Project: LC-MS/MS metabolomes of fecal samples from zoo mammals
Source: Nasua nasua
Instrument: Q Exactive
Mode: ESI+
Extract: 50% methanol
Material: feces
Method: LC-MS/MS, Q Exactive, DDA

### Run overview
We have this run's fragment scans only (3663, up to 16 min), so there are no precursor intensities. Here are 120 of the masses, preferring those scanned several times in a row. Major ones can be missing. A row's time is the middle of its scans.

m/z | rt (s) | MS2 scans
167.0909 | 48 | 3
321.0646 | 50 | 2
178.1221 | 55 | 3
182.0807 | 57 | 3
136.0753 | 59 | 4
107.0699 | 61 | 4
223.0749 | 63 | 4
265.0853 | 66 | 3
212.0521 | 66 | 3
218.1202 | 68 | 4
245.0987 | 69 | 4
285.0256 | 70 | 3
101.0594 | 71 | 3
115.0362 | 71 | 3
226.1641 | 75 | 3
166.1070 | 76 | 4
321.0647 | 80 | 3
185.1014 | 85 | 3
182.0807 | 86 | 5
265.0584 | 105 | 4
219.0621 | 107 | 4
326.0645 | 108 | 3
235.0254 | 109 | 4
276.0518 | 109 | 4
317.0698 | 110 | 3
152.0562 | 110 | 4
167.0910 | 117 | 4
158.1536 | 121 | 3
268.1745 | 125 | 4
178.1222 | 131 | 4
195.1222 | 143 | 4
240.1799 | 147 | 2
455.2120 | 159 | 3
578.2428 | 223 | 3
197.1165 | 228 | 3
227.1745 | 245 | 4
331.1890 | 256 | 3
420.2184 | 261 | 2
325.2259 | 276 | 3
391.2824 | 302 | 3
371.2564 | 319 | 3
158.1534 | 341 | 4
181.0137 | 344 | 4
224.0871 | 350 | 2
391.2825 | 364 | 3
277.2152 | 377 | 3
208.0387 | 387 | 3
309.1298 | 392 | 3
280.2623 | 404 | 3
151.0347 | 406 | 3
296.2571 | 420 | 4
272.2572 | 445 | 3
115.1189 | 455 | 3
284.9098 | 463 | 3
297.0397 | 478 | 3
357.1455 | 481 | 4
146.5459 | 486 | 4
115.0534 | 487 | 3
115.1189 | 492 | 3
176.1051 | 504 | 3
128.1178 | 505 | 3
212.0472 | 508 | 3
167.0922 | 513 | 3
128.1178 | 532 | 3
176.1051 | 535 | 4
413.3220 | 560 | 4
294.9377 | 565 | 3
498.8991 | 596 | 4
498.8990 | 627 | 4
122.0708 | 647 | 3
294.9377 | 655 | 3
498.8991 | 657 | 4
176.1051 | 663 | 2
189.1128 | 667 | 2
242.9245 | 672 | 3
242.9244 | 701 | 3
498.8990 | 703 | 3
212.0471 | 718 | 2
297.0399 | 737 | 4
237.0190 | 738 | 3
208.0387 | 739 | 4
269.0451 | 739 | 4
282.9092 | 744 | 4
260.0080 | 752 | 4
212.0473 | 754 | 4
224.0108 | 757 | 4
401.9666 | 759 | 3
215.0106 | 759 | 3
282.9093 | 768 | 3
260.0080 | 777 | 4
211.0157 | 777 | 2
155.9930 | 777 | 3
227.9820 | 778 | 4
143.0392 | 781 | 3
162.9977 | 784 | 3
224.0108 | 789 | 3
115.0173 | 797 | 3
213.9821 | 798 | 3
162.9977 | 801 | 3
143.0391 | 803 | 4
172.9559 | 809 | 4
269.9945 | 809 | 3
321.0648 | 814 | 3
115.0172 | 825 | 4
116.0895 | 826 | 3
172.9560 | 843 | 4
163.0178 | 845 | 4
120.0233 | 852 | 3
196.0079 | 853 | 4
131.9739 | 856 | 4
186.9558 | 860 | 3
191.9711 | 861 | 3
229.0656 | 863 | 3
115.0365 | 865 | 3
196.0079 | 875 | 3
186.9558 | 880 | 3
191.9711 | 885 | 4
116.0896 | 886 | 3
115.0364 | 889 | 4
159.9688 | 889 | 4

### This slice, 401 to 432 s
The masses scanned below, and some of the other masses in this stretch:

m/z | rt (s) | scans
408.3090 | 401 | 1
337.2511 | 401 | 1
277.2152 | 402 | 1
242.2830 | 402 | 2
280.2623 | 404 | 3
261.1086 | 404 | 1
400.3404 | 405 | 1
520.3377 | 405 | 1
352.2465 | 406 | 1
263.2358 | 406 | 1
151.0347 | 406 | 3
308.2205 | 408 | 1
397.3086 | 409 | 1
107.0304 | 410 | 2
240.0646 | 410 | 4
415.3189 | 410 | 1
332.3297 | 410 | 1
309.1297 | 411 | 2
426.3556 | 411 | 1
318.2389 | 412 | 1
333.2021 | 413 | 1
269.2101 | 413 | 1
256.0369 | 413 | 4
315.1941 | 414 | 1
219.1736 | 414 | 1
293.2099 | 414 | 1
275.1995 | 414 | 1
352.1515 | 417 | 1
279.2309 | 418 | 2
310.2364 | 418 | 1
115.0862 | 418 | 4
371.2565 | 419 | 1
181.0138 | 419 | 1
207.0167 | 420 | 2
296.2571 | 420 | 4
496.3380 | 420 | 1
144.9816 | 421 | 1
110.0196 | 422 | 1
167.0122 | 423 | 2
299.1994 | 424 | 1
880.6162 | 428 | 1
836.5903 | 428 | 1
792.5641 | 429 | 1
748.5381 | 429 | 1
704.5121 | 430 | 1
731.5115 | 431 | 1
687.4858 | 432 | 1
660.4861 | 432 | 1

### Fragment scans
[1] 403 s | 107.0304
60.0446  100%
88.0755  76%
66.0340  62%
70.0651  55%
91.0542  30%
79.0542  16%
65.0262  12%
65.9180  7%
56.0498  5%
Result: Formula: undetermined. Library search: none.

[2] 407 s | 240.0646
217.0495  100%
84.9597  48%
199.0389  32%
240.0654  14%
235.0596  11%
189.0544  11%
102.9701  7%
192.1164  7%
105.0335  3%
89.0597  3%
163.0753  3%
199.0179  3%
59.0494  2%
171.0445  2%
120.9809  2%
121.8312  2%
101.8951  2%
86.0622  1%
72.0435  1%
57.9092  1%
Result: Likely calcium adduct ion: CaC8H14N3O3+.

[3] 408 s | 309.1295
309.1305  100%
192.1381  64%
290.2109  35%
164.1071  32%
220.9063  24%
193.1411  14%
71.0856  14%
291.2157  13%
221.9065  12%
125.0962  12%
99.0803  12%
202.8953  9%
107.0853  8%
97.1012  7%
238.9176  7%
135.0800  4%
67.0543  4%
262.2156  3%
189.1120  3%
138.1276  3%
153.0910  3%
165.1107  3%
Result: Tentative composition C14H22NaO6+. This spectrum alone may not be enough to confirm it. Much of the strong signal is not assigned to this ion.

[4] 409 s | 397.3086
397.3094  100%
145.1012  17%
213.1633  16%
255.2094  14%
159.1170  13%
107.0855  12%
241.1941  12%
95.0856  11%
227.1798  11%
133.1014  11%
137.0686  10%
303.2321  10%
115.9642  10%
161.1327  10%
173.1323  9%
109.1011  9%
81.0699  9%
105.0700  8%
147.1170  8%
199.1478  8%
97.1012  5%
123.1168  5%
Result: C27H41O2+; most likely C27H44O4 as [M+H-2H2O]+. No structure assigned.

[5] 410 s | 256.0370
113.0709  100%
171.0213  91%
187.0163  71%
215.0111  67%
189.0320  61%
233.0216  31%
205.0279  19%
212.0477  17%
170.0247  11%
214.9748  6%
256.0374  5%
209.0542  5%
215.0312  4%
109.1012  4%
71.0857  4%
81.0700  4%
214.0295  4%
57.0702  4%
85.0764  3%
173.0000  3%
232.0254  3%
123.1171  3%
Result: Precursor loses CO2 to 212.0477. Fragments with one fitting formula: 113.0709 C5H9N2O+. Formula: undetermined. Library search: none.

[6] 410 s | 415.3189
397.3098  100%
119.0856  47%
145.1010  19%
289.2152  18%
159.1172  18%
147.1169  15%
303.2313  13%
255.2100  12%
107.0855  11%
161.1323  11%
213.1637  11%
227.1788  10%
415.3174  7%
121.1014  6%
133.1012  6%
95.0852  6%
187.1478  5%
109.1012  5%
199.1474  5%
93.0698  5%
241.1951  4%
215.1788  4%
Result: Comes out with scan 4, and the two masses fit one molecule, C27H44O4, as [M+H-2H2O]+ there and [M+H-H2O]+ here. That would make the ion C27H43O3+.

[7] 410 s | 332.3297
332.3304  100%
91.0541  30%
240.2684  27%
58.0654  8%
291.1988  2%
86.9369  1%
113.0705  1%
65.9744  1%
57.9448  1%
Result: Benzyl-dimethyl-tetradecylammonium, CCCCCCCCCCCCCC[N+](C)(C)Cc1ccccc1 or a close isomer (C23H42N, [M]+).

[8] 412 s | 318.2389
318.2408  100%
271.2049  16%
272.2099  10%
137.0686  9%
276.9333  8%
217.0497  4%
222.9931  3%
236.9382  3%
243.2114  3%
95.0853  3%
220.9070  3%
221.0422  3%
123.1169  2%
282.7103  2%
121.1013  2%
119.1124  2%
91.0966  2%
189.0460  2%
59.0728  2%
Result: Tentative composition C18H33NNaO2+. Another ion of the same compound would help confirm this.

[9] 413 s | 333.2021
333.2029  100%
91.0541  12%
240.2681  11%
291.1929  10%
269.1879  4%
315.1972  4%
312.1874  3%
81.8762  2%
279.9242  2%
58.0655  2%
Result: Precursor loses C2H2O to 291.1929, CH2O2 + H2O to 269.1879. Tentative composition C18H30NaO4+.

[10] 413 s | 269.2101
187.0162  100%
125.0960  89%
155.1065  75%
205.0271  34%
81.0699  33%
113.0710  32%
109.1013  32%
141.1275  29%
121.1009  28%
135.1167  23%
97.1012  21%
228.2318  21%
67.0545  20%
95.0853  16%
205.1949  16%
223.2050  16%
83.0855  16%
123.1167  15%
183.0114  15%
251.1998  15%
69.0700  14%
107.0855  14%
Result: Precursor loses H2O to 251.1998, CH2O2 to 223.2050, CH2O2 + H2O to 205.1949. The ion is C16H29O3+.

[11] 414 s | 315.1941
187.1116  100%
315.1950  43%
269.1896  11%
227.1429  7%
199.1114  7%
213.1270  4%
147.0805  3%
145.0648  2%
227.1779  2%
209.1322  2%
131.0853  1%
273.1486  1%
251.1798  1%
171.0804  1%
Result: Level 2: 1,4a-dimethyl-9-oxo-7-propan-2-yl-3,4,10,10a-tetrahydro-2H-phenanthrene-1-carboxylic acid | C20H26O3 | [M+H]+ | CC(C)c1ccc2c(c1)C(=O)CC1C(C)(C(=O)O)CCCC21C

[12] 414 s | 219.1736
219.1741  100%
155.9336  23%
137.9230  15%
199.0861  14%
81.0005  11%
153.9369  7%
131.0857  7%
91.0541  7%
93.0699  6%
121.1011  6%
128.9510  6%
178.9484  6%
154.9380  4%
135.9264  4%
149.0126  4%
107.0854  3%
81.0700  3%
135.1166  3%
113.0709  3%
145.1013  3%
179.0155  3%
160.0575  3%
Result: Tentative composition C15H23O+.

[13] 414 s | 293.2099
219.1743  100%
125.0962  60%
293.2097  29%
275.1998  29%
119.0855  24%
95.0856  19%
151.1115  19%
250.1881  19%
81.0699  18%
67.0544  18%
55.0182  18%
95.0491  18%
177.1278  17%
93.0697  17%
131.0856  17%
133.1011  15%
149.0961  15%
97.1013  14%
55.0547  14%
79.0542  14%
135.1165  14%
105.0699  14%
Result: The ion is C18H29O3+.

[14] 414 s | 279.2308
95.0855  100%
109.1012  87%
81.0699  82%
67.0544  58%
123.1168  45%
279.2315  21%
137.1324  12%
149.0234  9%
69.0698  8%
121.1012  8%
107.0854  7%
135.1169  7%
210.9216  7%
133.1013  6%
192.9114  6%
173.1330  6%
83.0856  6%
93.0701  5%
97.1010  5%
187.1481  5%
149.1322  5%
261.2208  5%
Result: The ion is C18H31O2+. Class: Fatty Acyls.

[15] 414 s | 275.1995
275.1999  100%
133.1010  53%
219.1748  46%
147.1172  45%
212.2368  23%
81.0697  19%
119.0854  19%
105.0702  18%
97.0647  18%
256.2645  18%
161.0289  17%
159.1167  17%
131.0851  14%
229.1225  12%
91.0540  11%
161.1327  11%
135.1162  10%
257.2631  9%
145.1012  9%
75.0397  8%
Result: The ion is C18H27O2+.

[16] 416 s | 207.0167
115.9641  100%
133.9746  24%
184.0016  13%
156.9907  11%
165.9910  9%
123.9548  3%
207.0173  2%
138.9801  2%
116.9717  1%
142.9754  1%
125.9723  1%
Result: Reads as inorganic or metal-containing ion.

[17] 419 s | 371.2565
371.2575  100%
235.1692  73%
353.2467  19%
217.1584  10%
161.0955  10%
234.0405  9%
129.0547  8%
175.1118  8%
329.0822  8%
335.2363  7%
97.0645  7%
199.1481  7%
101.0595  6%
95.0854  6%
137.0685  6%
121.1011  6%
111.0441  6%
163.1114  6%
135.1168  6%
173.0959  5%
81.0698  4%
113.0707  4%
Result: Precursor loses H2O to 353.2467. [M+H]+ of C24H34O3, probably 3-oxochola-4,6-dien-24-oate, CC(CCC(=O)O)C1CCC2C3C=CC4=CC(=O)CCC4(C)C3CCC12C. Class: Steroids and steroid derivatives.
Chance of each structure for C24H34O3 [M+H]+: 3-oxochola-4,6-dien-24-oate, CC(CCC(=O)O)C1CCC2C3C=CC4=CC(=O)CCC4(C)C3CCC12C, p=83% | C=CCC1CC2=CC(=O)CCC2(C)C2CCC3(C)C(CC(=O)O)CCC3C12, p=3% | not listed, p=14%

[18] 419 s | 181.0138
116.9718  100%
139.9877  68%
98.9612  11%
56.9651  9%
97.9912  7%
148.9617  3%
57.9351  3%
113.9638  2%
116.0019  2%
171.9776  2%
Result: Reads as inorganic or metal-containing ion.

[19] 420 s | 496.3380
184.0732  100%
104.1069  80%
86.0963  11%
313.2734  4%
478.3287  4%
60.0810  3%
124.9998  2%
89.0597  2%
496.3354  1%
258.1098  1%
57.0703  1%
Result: [M+H]+ of LPC 16:0, C24H50NO7P (rule-based lipid annotation).

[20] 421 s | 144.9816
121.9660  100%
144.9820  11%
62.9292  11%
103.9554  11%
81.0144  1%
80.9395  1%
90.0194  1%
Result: Reads as inorganic or metal-containing ion.

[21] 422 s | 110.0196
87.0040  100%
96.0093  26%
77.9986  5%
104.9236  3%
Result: Reads as inorganic or metal-containing ion.

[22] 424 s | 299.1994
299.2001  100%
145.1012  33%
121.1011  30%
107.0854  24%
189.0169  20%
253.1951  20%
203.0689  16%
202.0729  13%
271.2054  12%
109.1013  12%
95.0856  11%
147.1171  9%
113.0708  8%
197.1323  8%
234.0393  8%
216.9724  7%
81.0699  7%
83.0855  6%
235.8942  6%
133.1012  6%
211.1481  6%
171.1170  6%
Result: The ion is C20H27O2+.
Chance of each structure: hydroxyretinoate, CC(C=CC1=C(C)C(O)CCC1(C)C)=CC=CC(C)=CC(=O)O as [M+H-H2O]+, p=7% | 3,4-didehydroretinoic acid, CC(C=CC1=C(C)C=CCC1(C)C)=CC=CC(C)=CC(=O)O as [M+H]+, p=5% | not listed, p=88%

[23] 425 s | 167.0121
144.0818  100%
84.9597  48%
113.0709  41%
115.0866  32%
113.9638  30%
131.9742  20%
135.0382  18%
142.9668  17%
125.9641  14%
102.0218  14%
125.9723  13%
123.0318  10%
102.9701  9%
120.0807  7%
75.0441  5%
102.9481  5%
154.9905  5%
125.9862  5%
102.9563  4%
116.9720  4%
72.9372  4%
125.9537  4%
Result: Reads as inorganic or metal-containing ion. A better scan would help confirm this.

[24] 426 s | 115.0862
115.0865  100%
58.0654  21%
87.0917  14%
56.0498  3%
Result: Precursor loses CO to 87.0917. C5H11N2O+; most likely C5H10N2O as [M+H]+. No structure assigned.
Chance of each structure for C5H10N2O [M+H]+: 1,3-Dimethyl-2-imidazolidinone, CN1CCN(C)C1=O, p=34% | 1-methylpiperazin-2-one, CN1CCNCC1=O, p=7% | not listed, p=59%

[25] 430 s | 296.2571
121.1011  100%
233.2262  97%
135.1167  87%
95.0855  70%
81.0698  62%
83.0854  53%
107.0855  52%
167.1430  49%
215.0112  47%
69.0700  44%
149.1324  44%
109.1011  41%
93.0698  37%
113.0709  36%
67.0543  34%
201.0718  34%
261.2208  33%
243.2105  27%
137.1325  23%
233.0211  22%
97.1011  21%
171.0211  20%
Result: The ion is C18H34NO2+.

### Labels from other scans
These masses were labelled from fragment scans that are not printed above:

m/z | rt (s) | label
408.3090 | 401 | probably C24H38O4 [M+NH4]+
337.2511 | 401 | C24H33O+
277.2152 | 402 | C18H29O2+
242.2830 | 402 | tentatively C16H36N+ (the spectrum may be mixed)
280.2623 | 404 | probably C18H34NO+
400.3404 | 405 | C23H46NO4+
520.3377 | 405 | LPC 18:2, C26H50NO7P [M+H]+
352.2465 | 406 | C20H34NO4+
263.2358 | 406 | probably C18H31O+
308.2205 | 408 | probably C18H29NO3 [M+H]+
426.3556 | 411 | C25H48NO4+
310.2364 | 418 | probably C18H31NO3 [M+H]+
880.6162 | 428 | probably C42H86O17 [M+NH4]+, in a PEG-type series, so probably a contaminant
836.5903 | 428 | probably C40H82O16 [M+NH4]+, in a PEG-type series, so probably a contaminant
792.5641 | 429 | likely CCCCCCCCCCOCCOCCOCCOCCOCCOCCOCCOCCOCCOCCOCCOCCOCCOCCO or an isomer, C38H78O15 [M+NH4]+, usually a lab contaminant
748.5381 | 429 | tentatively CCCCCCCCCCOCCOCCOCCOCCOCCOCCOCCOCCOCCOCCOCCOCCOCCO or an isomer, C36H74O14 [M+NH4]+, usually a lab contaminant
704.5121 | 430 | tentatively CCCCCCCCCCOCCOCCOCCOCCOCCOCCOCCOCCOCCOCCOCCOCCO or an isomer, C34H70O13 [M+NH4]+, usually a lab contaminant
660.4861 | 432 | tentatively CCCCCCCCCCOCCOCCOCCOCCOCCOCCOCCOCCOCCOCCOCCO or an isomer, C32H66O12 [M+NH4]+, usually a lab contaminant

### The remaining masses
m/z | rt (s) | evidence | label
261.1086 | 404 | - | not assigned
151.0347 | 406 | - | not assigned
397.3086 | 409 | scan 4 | probably C27H44O4 [M+H-2H2O]+
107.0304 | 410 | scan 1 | not assigned
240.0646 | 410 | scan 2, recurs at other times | probably a calcium adduct ion (perhaps background, or a peak's tail)
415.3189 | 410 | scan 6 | C27H43O3+
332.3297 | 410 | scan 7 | Benzyl-dimethyl-tetradecylammonium or an isomer, C23H42N [M]+, usually a lab contaminant
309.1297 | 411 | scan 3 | tentatively C14H22NaO6+ (the spectrum may be mixed)
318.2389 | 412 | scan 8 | tentatively C18H33NNaO2+
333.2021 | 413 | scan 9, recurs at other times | tentatively C18H30NaO4+ (perhaps background, or a peak's tail)
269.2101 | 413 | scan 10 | C16H29O3+
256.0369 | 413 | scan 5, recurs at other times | not assigned (perhaps background, or a peak's tail)
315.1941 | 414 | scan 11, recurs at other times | putatively 1,4a-dimethyl-9-oxo-7-propan-2-yl-3,4,10,10a-tetrahydro-2H-phenanthrene-1-carboxylic acid, C20H26O3 [M+H]+ (perhaps background, or a peak's tail)
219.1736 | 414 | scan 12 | tentatively C15H23O+
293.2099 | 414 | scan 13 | C18H29O3+
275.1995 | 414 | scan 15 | C18H27O2+
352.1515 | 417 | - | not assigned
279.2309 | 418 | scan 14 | C18H31O2+
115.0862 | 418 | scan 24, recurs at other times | probably C5H10N2O [M+H]+ (perhaps background, or a peak's tail)
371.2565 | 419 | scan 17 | likely 3-oxochola-4,6-dien-24-oate, C24H34O3 [M+H]+
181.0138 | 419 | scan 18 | probably an inorganic or metal-containing ion
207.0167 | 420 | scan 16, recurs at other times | probably an inorganic or metal-containing ion (perhaps background, or a peak's tail)
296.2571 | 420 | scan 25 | C18H34NO2+
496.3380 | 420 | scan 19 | LPC 16:0, C24H50NO7P [M+H]+
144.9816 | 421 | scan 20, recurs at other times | probably an inorganic or metal-containing ion (perhaps background, or a peak's tail)
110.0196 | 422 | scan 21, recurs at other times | probably an inorganic or metal-containing ion (perhaps background, or a peak's tail)
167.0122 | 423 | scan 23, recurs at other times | probably an inorganic or metal-containing ion (perhaps background, or a peak's tail)
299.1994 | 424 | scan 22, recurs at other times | C20H27O2+ (perhaps background, or a peak's tail)
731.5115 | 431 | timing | probably [M+H]+ of the molecule that gives 748.5381 (C36H74O14), usually a lab contaminant
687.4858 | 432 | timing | probably [M+H]+ of the molecule that gives 704.5121 (C34H70O13), usually a lab contaminant

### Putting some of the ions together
- At 429 s, 2 masses probably come from one molecule, tentatively CCCCCCCCCCOCCOCCOCCOCCOCCOCCOCCOCCOCCOCCOCCOCCOCCO or an isomer (C36H74O14), usually a lab contaminant: 748.5381 [M+NH4]+ and 731.5115 [M+H]+.
- At 430 s, 2 masses probably come from one molecule, tentatively CCCCCCCCCCOCCOCCOCCOCCOCCOCCOCCOCCOCCOCCOCCOCCO or an isomer (C34H70O13), usually a lab contaminant: 704.5121 [M+NH4]+ and 687.4858 [M+H]+.